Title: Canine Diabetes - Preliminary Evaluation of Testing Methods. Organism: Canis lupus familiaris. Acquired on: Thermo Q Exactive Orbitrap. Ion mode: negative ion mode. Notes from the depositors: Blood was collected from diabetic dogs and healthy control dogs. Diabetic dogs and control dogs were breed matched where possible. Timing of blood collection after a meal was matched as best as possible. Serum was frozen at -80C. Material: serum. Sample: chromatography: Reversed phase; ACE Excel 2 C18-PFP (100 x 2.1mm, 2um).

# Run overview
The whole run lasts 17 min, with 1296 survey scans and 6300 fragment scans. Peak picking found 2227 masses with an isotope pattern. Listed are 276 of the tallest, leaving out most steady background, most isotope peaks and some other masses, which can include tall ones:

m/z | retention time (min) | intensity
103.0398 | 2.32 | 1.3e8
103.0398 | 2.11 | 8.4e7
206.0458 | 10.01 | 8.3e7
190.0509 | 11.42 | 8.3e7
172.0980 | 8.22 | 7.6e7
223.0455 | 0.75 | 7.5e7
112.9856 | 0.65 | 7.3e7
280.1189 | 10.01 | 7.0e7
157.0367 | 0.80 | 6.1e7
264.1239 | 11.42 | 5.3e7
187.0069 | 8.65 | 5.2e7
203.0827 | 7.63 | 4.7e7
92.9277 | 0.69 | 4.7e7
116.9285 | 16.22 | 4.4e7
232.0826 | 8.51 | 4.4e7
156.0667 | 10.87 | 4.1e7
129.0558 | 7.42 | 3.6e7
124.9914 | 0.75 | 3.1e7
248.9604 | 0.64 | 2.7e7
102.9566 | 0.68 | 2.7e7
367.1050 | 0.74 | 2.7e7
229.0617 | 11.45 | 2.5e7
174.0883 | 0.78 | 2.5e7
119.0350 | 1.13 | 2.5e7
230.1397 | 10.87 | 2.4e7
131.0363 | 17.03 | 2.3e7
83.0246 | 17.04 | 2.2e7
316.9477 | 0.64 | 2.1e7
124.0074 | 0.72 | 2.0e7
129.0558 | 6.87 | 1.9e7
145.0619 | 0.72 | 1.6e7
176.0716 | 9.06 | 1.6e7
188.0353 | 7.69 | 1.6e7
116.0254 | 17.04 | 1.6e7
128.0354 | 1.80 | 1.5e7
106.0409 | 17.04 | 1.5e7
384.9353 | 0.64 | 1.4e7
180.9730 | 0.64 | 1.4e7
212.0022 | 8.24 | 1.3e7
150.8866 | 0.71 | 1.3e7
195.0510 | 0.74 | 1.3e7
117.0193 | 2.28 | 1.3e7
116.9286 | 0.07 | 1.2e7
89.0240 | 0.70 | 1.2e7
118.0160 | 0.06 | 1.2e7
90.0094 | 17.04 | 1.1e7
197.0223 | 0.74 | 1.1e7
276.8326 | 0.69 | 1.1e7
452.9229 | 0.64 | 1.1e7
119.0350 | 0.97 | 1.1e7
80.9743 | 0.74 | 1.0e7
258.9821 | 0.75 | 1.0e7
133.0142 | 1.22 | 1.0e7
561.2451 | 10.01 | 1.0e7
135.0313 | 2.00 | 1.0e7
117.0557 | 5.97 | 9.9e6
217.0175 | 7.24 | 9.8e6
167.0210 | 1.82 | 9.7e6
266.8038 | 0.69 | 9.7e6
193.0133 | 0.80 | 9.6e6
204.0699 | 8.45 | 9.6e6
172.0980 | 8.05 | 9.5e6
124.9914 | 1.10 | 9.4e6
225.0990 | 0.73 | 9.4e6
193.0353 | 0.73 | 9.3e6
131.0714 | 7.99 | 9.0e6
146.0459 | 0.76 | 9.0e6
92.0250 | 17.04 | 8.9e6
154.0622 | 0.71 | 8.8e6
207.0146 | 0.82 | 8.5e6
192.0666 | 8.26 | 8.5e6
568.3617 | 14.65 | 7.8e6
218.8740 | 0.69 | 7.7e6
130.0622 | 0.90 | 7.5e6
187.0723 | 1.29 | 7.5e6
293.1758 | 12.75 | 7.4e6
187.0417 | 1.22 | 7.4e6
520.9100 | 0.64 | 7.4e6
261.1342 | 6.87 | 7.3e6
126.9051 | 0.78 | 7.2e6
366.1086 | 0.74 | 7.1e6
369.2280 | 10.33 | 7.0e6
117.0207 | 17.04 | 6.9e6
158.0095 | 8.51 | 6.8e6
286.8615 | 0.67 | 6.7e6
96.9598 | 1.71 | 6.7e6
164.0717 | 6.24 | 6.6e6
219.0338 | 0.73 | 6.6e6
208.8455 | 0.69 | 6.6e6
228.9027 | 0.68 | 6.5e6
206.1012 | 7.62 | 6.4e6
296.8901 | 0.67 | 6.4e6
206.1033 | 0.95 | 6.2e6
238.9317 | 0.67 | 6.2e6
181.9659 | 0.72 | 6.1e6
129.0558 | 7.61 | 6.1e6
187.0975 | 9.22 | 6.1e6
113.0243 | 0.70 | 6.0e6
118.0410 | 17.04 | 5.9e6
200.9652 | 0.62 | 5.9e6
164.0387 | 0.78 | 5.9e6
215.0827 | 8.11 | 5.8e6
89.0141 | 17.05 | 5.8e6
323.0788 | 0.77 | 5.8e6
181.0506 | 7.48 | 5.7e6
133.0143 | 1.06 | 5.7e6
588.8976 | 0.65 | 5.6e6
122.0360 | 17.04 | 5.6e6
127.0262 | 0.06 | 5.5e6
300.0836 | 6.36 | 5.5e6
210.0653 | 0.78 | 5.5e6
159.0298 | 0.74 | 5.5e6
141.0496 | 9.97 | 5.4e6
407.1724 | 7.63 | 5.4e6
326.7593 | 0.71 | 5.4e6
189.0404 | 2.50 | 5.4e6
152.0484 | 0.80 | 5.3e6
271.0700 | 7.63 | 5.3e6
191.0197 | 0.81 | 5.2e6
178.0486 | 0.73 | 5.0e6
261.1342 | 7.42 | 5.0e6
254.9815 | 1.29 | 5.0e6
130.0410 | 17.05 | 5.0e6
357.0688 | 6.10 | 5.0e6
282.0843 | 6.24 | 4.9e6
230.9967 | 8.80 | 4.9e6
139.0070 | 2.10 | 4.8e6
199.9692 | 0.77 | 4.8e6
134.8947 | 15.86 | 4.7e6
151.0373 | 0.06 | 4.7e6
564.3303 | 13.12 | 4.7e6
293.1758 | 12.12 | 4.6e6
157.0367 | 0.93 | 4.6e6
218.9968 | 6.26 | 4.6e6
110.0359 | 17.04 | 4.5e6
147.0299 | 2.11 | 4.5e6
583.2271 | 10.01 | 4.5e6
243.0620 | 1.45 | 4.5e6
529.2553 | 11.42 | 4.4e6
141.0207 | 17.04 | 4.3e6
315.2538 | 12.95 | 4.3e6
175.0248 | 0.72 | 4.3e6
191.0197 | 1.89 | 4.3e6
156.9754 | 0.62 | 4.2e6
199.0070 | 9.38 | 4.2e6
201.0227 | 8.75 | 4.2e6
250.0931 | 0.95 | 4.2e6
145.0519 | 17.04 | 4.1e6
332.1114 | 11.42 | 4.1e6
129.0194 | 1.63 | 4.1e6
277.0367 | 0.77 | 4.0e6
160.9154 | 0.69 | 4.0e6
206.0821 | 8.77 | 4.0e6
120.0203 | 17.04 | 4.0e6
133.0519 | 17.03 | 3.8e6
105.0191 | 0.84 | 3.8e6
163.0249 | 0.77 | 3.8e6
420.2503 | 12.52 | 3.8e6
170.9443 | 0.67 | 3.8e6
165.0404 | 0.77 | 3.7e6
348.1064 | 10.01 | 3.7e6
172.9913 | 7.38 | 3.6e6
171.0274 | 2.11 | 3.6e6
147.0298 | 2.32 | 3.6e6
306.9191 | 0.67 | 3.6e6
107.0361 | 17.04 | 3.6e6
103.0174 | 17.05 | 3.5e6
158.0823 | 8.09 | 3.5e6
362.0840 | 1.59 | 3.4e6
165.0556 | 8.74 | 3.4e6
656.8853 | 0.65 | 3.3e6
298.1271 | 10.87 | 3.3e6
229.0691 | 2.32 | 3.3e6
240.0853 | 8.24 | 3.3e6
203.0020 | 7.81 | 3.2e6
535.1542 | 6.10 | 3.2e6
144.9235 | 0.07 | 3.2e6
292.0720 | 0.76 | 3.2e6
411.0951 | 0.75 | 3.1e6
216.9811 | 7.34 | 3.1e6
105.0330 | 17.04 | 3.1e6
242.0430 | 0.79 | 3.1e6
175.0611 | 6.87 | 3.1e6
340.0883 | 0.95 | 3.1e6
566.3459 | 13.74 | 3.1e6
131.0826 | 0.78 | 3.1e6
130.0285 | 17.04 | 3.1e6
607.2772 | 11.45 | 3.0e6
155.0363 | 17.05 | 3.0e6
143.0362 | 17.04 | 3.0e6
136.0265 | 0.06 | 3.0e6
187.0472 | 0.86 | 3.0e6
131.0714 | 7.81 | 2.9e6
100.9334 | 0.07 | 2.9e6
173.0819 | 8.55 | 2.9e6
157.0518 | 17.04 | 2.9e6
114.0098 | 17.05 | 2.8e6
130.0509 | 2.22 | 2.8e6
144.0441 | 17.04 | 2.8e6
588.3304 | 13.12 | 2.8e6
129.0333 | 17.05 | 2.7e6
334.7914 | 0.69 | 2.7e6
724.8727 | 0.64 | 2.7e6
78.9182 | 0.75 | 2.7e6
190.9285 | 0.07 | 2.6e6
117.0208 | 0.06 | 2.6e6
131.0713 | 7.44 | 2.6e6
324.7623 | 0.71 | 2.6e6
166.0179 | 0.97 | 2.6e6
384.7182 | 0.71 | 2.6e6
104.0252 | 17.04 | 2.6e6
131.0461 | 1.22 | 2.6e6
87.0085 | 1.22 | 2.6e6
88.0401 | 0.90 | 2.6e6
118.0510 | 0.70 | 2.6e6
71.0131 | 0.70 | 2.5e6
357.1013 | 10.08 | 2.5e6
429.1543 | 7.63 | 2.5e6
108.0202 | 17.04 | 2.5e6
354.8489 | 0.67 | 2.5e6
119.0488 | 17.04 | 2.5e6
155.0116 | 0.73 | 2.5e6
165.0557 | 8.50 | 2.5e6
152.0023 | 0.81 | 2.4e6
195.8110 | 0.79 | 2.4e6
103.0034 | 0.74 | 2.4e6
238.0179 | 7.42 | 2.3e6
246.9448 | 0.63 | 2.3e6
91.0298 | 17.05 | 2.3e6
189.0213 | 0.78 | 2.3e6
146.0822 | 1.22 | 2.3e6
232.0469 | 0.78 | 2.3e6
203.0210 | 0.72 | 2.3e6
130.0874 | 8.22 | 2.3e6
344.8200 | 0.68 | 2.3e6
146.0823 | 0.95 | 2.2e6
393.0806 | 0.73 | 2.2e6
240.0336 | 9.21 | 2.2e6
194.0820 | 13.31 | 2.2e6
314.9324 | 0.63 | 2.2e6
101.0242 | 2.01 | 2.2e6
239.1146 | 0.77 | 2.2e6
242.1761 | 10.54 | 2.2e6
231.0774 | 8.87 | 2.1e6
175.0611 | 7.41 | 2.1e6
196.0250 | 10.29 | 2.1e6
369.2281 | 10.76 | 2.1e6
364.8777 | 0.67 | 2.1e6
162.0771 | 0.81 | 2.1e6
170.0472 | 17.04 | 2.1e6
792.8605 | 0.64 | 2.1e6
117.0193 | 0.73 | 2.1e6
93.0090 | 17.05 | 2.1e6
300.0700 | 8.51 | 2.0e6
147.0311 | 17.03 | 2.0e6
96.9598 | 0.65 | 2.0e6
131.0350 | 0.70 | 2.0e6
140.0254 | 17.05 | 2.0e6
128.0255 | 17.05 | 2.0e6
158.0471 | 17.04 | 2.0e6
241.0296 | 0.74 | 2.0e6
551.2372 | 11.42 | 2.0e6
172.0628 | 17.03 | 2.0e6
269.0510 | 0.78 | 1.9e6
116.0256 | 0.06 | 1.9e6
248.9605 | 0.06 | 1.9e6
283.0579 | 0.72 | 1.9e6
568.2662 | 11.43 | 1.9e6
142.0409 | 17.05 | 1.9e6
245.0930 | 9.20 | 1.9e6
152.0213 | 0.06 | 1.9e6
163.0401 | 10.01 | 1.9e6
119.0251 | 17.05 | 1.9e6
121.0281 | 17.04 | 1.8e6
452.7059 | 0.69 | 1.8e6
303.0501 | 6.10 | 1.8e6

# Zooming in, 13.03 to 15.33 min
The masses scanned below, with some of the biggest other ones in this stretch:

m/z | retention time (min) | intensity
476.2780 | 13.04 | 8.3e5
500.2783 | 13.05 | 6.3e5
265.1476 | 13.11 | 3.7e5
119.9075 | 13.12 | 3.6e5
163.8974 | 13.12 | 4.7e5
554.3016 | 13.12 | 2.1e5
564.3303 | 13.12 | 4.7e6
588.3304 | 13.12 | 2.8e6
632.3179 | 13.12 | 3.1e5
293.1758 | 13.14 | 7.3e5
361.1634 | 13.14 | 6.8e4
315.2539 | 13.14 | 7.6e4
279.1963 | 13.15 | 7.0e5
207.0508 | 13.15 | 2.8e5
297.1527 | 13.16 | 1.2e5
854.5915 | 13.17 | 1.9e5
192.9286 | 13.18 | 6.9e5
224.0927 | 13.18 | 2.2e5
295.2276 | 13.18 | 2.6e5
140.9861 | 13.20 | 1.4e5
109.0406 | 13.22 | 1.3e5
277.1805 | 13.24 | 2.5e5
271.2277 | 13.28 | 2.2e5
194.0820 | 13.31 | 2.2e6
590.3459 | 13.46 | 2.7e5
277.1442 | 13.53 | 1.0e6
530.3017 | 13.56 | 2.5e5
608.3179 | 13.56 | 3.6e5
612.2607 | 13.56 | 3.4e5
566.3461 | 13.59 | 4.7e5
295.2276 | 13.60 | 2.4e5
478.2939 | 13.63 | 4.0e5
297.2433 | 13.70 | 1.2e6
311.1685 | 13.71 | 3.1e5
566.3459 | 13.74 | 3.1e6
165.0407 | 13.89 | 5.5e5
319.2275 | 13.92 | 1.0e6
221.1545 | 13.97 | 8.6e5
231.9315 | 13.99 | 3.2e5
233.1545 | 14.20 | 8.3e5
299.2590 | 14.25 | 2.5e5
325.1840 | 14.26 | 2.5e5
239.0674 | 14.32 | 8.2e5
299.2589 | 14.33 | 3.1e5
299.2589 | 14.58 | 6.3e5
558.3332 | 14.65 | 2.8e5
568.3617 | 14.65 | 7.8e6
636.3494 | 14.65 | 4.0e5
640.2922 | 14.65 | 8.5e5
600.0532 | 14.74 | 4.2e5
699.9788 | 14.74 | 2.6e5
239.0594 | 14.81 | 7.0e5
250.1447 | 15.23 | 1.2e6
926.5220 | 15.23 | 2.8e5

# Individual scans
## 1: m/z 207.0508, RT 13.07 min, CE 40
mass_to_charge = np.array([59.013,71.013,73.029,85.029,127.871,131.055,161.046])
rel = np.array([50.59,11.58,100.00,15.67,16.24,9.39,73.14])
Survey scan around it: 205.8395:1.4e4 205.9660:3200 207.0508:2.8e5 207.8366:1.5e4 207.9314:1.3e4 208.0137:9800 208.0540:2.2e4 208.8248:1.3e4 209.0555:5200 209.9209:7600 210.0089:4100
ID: The ion is C7H11O7-. Estimated probability 1.00.
Annotated peaks: 59.013 = C2H3O2- | 71.013 = C3H3O2- | 73.029 = C3H5O2- | 85.029 = C4H5O2- | 161.046 = C6H9O5- loss of CH2O2

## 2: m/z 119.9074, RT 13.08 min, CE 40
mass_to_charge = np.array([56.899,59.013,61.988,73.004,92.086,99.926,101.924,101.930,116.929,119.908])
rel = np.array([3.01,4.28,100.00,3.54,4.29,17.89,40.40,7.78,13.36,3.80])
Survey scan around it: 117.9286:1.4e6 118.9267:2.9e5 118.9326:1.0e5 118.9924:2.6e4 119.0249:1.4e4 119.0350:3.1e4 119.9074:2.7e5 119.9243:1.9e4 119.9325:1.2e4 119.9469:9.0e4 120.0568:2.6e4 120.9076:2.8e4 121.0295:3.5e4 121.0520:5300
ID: Reads as inorganic or metal-containing ion. Estimated probability 0.80.

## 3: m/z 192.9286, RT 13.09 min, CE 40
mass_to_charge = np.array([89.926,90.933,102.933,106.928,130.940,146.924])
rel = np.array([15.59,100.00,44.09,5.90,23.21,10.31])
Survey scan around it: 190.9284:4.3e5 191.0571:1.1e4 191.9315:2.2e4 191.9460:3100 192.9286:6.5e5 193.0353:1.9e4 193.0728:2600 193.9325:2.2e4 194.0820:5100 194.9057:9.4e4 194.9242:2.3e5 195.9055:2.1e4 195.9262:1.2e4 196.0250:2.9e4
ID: Reads as inorganic or metal-containing ion. Estimated probability 0.80.

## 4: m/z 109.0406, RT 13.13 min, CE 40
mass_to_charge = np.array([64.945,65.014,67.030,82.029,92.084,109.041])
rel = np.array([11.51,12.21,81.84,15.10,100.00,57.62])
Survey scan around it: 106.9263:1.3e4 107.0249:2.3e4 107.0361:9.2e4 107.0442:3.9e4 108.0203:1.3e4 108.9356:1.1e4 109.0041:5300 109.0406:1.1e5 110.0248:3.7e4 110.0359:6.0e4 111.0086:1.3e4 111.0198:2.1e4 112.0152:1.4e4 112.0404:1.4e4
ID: Likely formula C5H6N2O ([M-H]-, ion C5H5N2O-).

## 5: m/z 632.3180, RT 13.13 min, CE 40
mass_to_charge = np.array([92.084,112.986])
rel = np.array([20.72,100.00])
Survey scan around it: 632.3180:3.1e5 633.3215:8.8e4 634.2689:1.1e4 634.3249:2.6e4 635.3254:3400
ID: Ion formula probably C28H52NNaO11P-. This ion alone may not settle the call. Estimated probability 0.72.
Annotated peaks: 112.986 = C2H2NaO4-

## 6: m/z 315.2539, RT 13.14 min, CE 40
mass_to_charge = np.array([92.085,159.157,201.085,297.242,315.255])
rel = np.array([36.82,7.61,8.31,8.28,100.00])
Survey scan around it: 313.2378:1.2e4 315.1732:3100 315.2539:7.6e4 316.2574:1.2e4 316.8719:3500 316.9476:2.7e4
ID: Likely formula C18H36O4 ([M-H]-, ion C18H35O4-).

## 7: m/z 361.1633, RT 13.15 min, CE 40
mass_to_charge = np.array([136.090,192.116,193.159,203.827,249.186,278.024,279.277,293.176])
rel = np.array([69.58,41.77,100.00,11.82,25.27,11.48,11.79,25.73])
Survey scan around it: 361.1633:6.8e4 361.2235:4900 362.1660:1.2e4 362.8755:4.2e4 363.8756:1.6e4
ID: Likely formula C17H26O4 ([M-H+HCOONa]-, ion C18H26NaO6-). This ion alone may not settle the call. Estimated probability 0.88.
Annotated peaks: 136.090 = C9H12O-• | 192.116 = C12H16O2-• | 193.159 = C13H21O- | 249.186 = C16H25O2- | 293.176 = C17H25O4- loss of CHNaO2

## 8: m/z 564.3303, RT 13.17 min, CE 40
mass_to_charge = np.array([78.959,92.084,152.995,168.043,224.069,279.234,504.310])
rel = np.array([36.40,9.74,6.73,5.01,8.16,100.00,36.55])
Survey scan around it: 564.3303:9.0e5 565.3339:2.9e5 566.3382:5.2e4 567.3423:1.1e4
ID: Fragments are those of a lysophosphatidylcholine. Mass fits LPC 18:2, C26H50NO7P, as [M+HCOO]-. Double-bond position and branching are not determined.
Annotated peaks: 78.959 = O3P- | 152.995 = C3H6O5P- | 168.043 = C4H11NO4P- | 224.069 = C7H15NO5P- | 279.234 = C18H31O2- | 504.310 = C25H47NO7P- loss of C2H4O2

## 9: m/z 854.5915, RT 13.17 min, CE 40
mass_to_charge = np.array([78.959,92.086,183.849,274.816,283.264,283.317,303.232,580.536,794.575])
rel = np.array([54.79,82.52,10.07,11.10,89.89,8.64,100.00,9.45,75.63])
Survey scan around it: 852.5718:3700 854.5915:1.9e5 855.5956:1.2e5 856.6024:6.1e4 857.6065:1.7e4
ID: Fragments are those of a phosphatidylcholine. Mass fits PC 18:0_20:4, C46H84NO8P, as [M+HCOO]-.
Annotated peaks: 78.959 = O3P- | 283.264 = C18H35O2- | 303.232 = C20H31O2-

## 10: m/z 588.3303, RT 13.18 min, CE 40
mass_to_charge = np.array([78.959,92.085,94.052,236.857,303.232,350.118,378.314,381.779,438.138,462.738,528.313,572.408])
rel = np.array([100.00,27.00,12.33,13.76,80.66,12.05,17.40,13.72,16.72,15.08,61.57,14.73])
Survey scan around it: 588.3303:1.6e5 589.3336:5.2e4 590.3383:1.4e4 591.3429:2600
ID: lysophosphatidylcholine; LPC 20:4; C28H50NO7P; [M+HCOO]-. Double-bond position and branching are not determined.
Annotated peaks: 78.959 = O3P- | 94.052 = C2H8NO3- | 378.314 = C20H45NO3P-

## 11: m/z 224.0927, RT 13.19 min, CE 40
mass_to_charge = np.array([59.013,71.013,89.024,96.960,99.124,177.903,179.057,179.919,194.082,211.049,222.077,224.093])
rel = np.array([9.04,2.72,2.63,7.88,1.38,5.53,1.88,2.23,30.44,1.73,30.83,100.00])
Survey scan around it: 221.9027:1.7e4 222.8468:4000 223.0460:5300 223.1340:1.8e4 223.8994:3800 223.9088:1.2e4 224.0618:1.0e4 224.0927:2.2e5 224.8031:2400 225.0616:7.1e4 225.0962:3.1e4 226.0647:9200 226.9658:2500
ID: Likely formula C11H15NO4 ([M-H]-, ion C11H14NO4-).

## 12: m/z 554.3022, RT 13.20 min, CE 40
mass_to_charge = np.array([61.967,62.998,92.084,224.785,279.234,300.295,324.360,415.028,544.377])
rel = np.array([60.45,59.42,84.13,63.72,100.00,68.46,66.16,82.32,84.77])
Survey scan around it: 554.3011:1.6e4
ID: Elutes with scan 8, and the two masses fit one molecule, C26H50NO7P, as [M+HCOO]- there and [M+Cl]- here. That would make the ion C26H50ClNO7P-.

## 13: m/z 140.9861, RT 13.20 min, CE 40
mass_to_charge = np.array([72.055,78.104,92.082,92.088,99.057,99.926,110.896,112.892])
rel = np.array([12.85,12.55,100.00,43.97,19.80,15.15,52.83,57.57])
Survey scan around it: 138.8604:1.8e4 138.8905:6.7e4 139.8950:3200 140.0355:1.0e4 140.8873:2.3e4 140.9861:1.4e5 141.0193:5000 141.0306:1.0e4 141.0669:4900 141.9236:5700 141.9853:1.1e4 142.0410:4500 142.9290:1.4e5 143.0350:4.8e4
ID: Reads as inorganic or metal-containing ion. This scan alone may not settle the call. Estimated probability 0.78.

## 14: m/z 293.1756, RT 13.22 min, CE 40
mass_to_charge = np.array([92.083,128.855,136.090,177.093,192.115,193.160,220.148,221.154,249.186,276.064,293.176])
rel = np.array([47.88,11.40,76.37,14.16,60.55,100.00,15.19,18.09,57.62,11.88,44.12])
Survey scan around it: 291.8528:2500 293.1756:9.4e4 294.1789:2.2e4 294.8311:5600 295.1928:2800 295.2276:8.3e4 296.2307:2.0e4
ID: Appears at about the same time as scan 7, and the two masses fit one molecule, C17H26O4, as [M-H+HCOONa]- there and [M-H]- here. So this ion is probably C17H25O4-.
Annotated peaks: 136.090 = C9H12O-• | 177.093 = C11H13O2- | 192.115 = C12H16O2-• | 193.160 = C13H21O- | 220.148 = C14H20O2-• | 221.154 = C14H21O2- loss of C3H4O2 | 249.186 = C16H25O2- loss of CO2 | 293.176 = C17H25O4- (precursor)

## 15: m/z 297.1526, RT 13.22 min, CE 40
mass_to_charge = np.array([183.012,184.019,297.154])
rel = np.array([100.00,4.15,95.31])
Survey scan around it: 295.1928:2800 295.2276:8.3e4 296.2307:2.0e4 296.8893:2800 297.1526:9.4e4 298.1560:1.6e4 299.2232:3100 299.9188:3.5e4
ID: Likely formula C16H26O3S ([M-H]-, ion C16H25O3S-). Estimated probability 0.99. Likely class: Benzene and substituted derivatives.
Annotated peaks: 183.012 = C8H7O3S- | 297.154 = C16H25O3S- (precursor)
Candidates for C16H26O3S [M-H]-, with the chance of each: 4-decan-3-ylbenzenesulfonic acid, CCCCCCCC(CC)c1ccc(S(=O)(=O)O)cc1, p=19% | 4-decan-2-ylbenzenesulfonic acid, CCCCCCCCC(C)c1ccc(S(=O)(=O)O)cc1, p=7% | 4-decylbenzenesulfonic acid, CCCCCCCCCCc1ccc(S(=O)(=O)O)cc1, p=5% | 4-decan-5-ylbenzenesulfonic acid, CCCCCC(CCCC)c1ccc(S(=O)(=O)O)cc1, p=4% | C10-LAS, CCCCCCC(CCC)c1ccc(S(=O)(=O)O)cc1, p=4% | something else, p=61%

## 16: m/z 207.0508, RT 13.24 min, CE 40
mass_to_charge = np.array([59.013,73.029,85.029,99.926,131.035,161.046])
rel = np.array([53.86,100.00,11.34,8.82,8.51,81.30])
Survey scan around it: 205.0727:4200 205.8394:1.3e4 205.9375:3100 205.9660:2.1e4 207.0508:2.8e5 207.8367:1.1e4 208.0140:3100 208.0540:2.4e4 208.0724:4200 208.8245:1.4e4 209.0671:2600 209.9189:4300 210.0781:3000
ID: The ion is C7H11O7-. Estimated probability 1.00.
Annotated peaks: 59.013 = C2H3O2- | 73.029 = C3H5O2- | 85.029 = C4H5O2- | 131.035 = C5H7O4- loss of C2H4O3 | 161.046 = C6H9O5- loss of CH2O2

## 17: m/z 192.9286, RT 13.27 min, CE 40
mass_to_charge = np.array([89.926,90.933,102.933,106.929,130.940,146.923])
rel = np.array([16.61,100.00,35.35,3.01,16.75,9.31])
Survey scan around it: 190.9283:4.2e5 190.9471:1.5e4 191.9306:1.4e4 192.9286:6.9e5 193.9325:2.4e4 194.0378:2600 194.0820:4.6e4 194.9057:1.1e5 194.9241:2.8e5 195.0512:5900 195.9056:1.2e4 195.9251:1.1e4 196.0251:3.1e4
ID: Reads as inorganic or metal-containing ion. Estimated probability 0.80.

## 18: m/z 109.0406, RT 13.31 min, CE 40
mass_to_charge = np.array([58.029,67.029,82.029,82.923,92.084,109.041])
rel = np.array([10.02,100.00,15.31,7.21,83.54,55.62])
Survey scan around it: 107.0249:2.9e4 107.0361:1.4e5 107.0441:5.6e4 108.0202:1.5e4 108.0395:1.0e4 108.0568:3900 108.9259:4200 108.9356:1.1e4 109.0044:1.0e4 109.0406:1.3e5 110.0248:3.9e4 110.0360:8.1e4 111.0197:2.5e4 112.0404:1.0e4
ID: Likely formula C5H6N2O ([M-H]-, ion C5H5N2O-). Estimated probability 0.97.
Annotated peaks: 67.029 = C3H3N2- loss of C2H2O | 82.029 = C4H4NO- loss of HCN | 109.041 = C5H5N2O- (precursor)
Candidates for C5H6N2O [M-H]-, with the chance of each: N-[(Z)-2-cyanoethenyl]acetamide, CC(=O)NC=CC#N, p=43% | N-(1-cyanoethenyl)acetamide, C=C(C#N)NC(C)=O, p=8% | something else, p=49%

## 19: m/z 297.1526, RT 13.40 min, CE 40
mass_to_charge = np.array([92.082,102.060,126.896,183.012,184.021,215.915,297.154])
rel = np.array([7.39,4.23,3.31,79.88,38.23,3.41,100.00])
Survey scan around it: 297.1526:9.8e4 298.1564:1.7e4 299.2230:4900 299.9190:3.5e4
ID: Ion formula probably C16H25O3S-. Estimated probability 0.63.
Annotated peaks: 183.012 = C8H7O3S- | 184.021 = C8H8O3S-• | 297.154 = C16H25O3S- (precursor)
Candidates for C16H26O3S [M-H]-, with the chance of each: 4-decan-3-ylbenzenesulfonic acid, CCCCCCCC(CC)c1ccc(S(=O)(=O)O)cc1, p=14% | 4-decylbenzenesulfonic acid, CCCCCCCCCCc1ccc(S(=O)(=O)O)cc1, p=4% | 4-(7-methylnonan-3-yl)benzenesulfonic acid, CCC(C)CCCC(CC)c1ccc(S(=O)(=O)O)cc1, p=4% | something else, p=78%

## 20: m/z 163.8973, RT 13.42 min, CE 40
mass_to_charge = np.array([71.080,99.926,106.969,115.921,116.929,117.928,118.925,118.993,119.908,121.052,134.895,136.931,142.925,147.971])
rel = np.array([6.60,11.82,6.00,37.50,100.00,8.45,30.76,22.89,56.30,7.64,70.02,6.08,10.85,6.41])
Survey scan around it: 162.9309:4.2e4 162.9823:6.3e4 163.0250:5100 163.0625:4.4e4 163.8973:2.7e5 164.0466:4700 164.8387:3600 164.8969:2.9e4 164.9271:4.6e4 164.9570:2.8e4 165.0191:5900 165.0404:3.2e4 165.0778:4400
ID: Reads as inorganic or metal-containing ion. Estimated probability 0.80.

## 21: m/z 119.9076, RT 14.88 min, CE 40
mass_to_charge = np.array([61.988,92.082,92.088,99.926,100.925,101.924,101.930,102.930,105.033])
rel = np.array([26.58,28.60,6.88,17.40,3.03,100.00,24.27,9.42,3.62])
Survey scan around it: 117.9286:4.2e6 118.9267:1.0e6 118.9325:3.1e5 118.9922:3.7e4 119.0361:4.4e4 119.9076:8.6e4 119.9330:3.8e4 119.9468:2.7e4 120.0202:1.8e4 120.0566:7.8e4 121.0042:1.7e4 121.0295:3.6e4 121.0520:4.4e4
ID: Reads as inorganic or metal-containing ion. Estimated probability 0.80. The spectrum may be mixed.

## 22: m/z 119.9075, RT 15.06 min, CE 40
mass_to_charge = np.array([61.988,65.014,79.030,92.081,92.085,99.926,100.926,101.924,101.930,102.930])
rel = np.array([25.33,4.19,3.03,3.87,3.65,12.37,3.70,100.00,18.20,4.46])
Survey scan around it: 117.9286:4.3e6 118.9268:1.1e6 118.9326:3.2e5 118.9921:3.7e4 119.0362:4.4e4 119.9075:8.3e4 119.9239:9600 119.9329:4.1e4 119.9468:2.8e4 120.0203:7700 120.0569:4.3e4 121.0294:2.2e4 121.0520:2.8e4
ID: Reads as inorganic or metal-containing ion. Estimated probability 0.80. The spectrum may be mixed.

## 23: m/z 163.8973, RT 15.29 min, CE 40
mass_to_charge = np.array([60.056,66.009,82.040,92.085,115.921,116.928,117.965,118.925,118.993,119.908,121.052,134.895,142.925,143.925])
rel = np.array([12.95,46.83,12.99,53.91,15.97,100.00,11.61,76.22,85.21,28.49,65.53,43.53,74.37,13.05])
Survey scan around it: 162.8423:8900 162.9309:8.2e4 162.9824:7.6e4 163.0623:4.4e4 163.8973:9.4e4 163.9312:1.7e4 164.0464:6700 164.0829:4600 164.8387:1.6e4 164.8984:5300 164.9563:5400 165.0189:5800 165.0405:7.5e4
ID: Reads as inorganic or metal-containing ion. Estimated probability 0.80.

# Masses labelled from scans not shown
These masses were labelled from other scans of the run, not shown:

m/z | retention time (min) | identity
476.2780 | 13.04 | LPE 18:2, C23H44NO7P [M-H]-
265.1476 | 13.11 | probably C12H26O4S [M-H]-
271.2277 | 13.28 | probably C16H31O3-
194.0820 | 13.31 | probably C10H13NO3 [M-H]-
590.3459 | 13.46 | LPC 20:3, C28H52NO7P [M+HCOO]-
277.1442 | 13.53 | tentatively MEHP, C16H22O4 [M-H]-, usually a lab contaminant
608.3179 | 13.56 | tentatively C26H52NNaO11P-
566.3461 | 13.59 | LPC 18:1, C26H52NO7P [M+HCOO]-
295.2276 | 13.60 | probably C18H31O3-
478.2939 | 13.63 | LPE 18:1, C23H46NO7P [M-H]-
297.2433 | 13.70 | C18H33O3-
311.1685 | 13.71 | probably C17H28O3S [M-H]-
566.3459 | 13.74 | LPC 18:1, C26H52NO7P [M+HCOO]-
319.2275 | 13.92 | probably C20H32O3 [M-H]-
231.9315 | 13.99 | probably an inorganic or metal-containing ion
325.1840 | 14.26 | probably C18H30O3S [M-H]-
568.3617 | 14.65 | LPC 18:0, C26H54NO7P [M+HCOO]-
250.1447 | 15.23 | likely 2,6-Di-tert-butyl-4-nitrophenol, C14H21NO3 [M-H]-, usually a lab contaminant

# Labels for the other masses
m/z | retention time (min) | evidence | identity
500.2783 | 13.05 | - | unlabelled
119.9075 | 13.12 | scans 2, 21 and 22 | probably an inorganic or metal-containing ion
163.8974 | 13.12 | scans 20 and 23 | probably an inorganic or metal-containing ion
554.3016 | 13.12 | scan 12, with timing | probably [M+Cl]- of the molecule that gives 564.3303 (LPC 18:2)
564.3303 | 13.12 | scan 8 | LPC 18:2, C26H50NO7P [M+HCOO]-
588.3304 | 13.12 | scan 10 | LPC 20:4, C28H50NO7P [M+HCOO]-
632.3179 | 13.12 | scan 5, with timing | probably [M+HCOO+HCOONa]- of the molecule that gives 564.3303 (LPC 18:2)
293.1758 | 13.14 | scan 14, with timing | probably [M-H]- of the molecule that gives 361.1634 (C17H26O4)
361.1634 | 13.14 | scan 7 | probably C17H26O4 [M-H+HCOONa]-
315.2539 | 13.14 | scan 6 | probably C18H36O4 [M-H]-
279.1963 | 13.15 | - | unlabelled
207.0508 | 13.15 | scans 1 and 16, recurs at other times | C7H11O7- (perhaps background, or a peak's tail)
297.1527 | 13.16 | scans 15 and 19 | probably C16H26O3S [M-H]-
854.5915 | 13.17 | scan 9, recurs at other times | PC 18:0_20:4, C46H84NO8P [M+HCOO]- (perhaps background, or a peak's tail)
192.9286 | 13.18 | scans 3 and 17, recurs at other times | probably an inorganic or metal-containing ion (perhaps background, or a peak's tail)
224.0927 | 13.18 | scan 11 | probably C11H15NO4 [M-H]-
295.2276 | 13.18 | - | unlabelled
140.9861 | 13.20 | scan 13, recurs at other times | probably an inorganic or metal-containing ion (perhaps background, or a peak's tail)
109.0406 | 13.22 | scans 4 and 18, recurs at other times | probably C5H6N2O [M-H]- (perhaps background, or a peak's tail)
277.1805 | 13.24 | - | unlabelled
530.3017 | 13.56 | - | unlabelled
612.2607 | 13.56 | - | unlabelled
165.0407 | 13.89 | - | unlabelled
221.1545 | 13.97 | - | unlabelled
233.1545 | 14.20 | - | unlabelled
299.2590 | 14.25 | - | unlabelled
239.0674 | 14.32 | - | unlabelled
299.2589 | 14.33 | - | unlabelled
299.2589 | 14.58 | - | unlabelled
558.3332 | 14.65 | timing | probably [M+Cl]- of the molecule that gives 568.3617 (LPC 18:0)
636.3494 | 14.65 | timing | probably [M+HCOO+HCOONa]- of the molecule that gives 568.3617 (LPC 18:0)
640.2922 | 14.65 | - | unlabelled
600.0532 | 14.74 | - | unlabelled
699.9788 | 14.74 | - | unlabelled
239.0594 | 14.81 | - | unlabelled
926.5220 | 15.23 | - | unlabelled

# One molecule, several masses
- At 13.12 min, 3 masses probably come from one molecule, LPC 18:2 (C26H50NO7P): 564.3303 [M+HCOO]-, 554.3016 [M+Cl]- and 632.3179 [M+HCOO+HCOONa]-.
- At 13.14 min, 2 masses probably come from one molecule, C17H26O4: 361.1634 [M-H+HCOONa]- and 293.1758 [M-H]-.
- At 14.65 min, 3 masses probably come from one molecule, LPC 18:0 (C26H54NO7P): 568.3617 [M+HCOO]-, 558.3332 [M+Cl]- and 636.3494 [M+HCOO+HCOONa]-.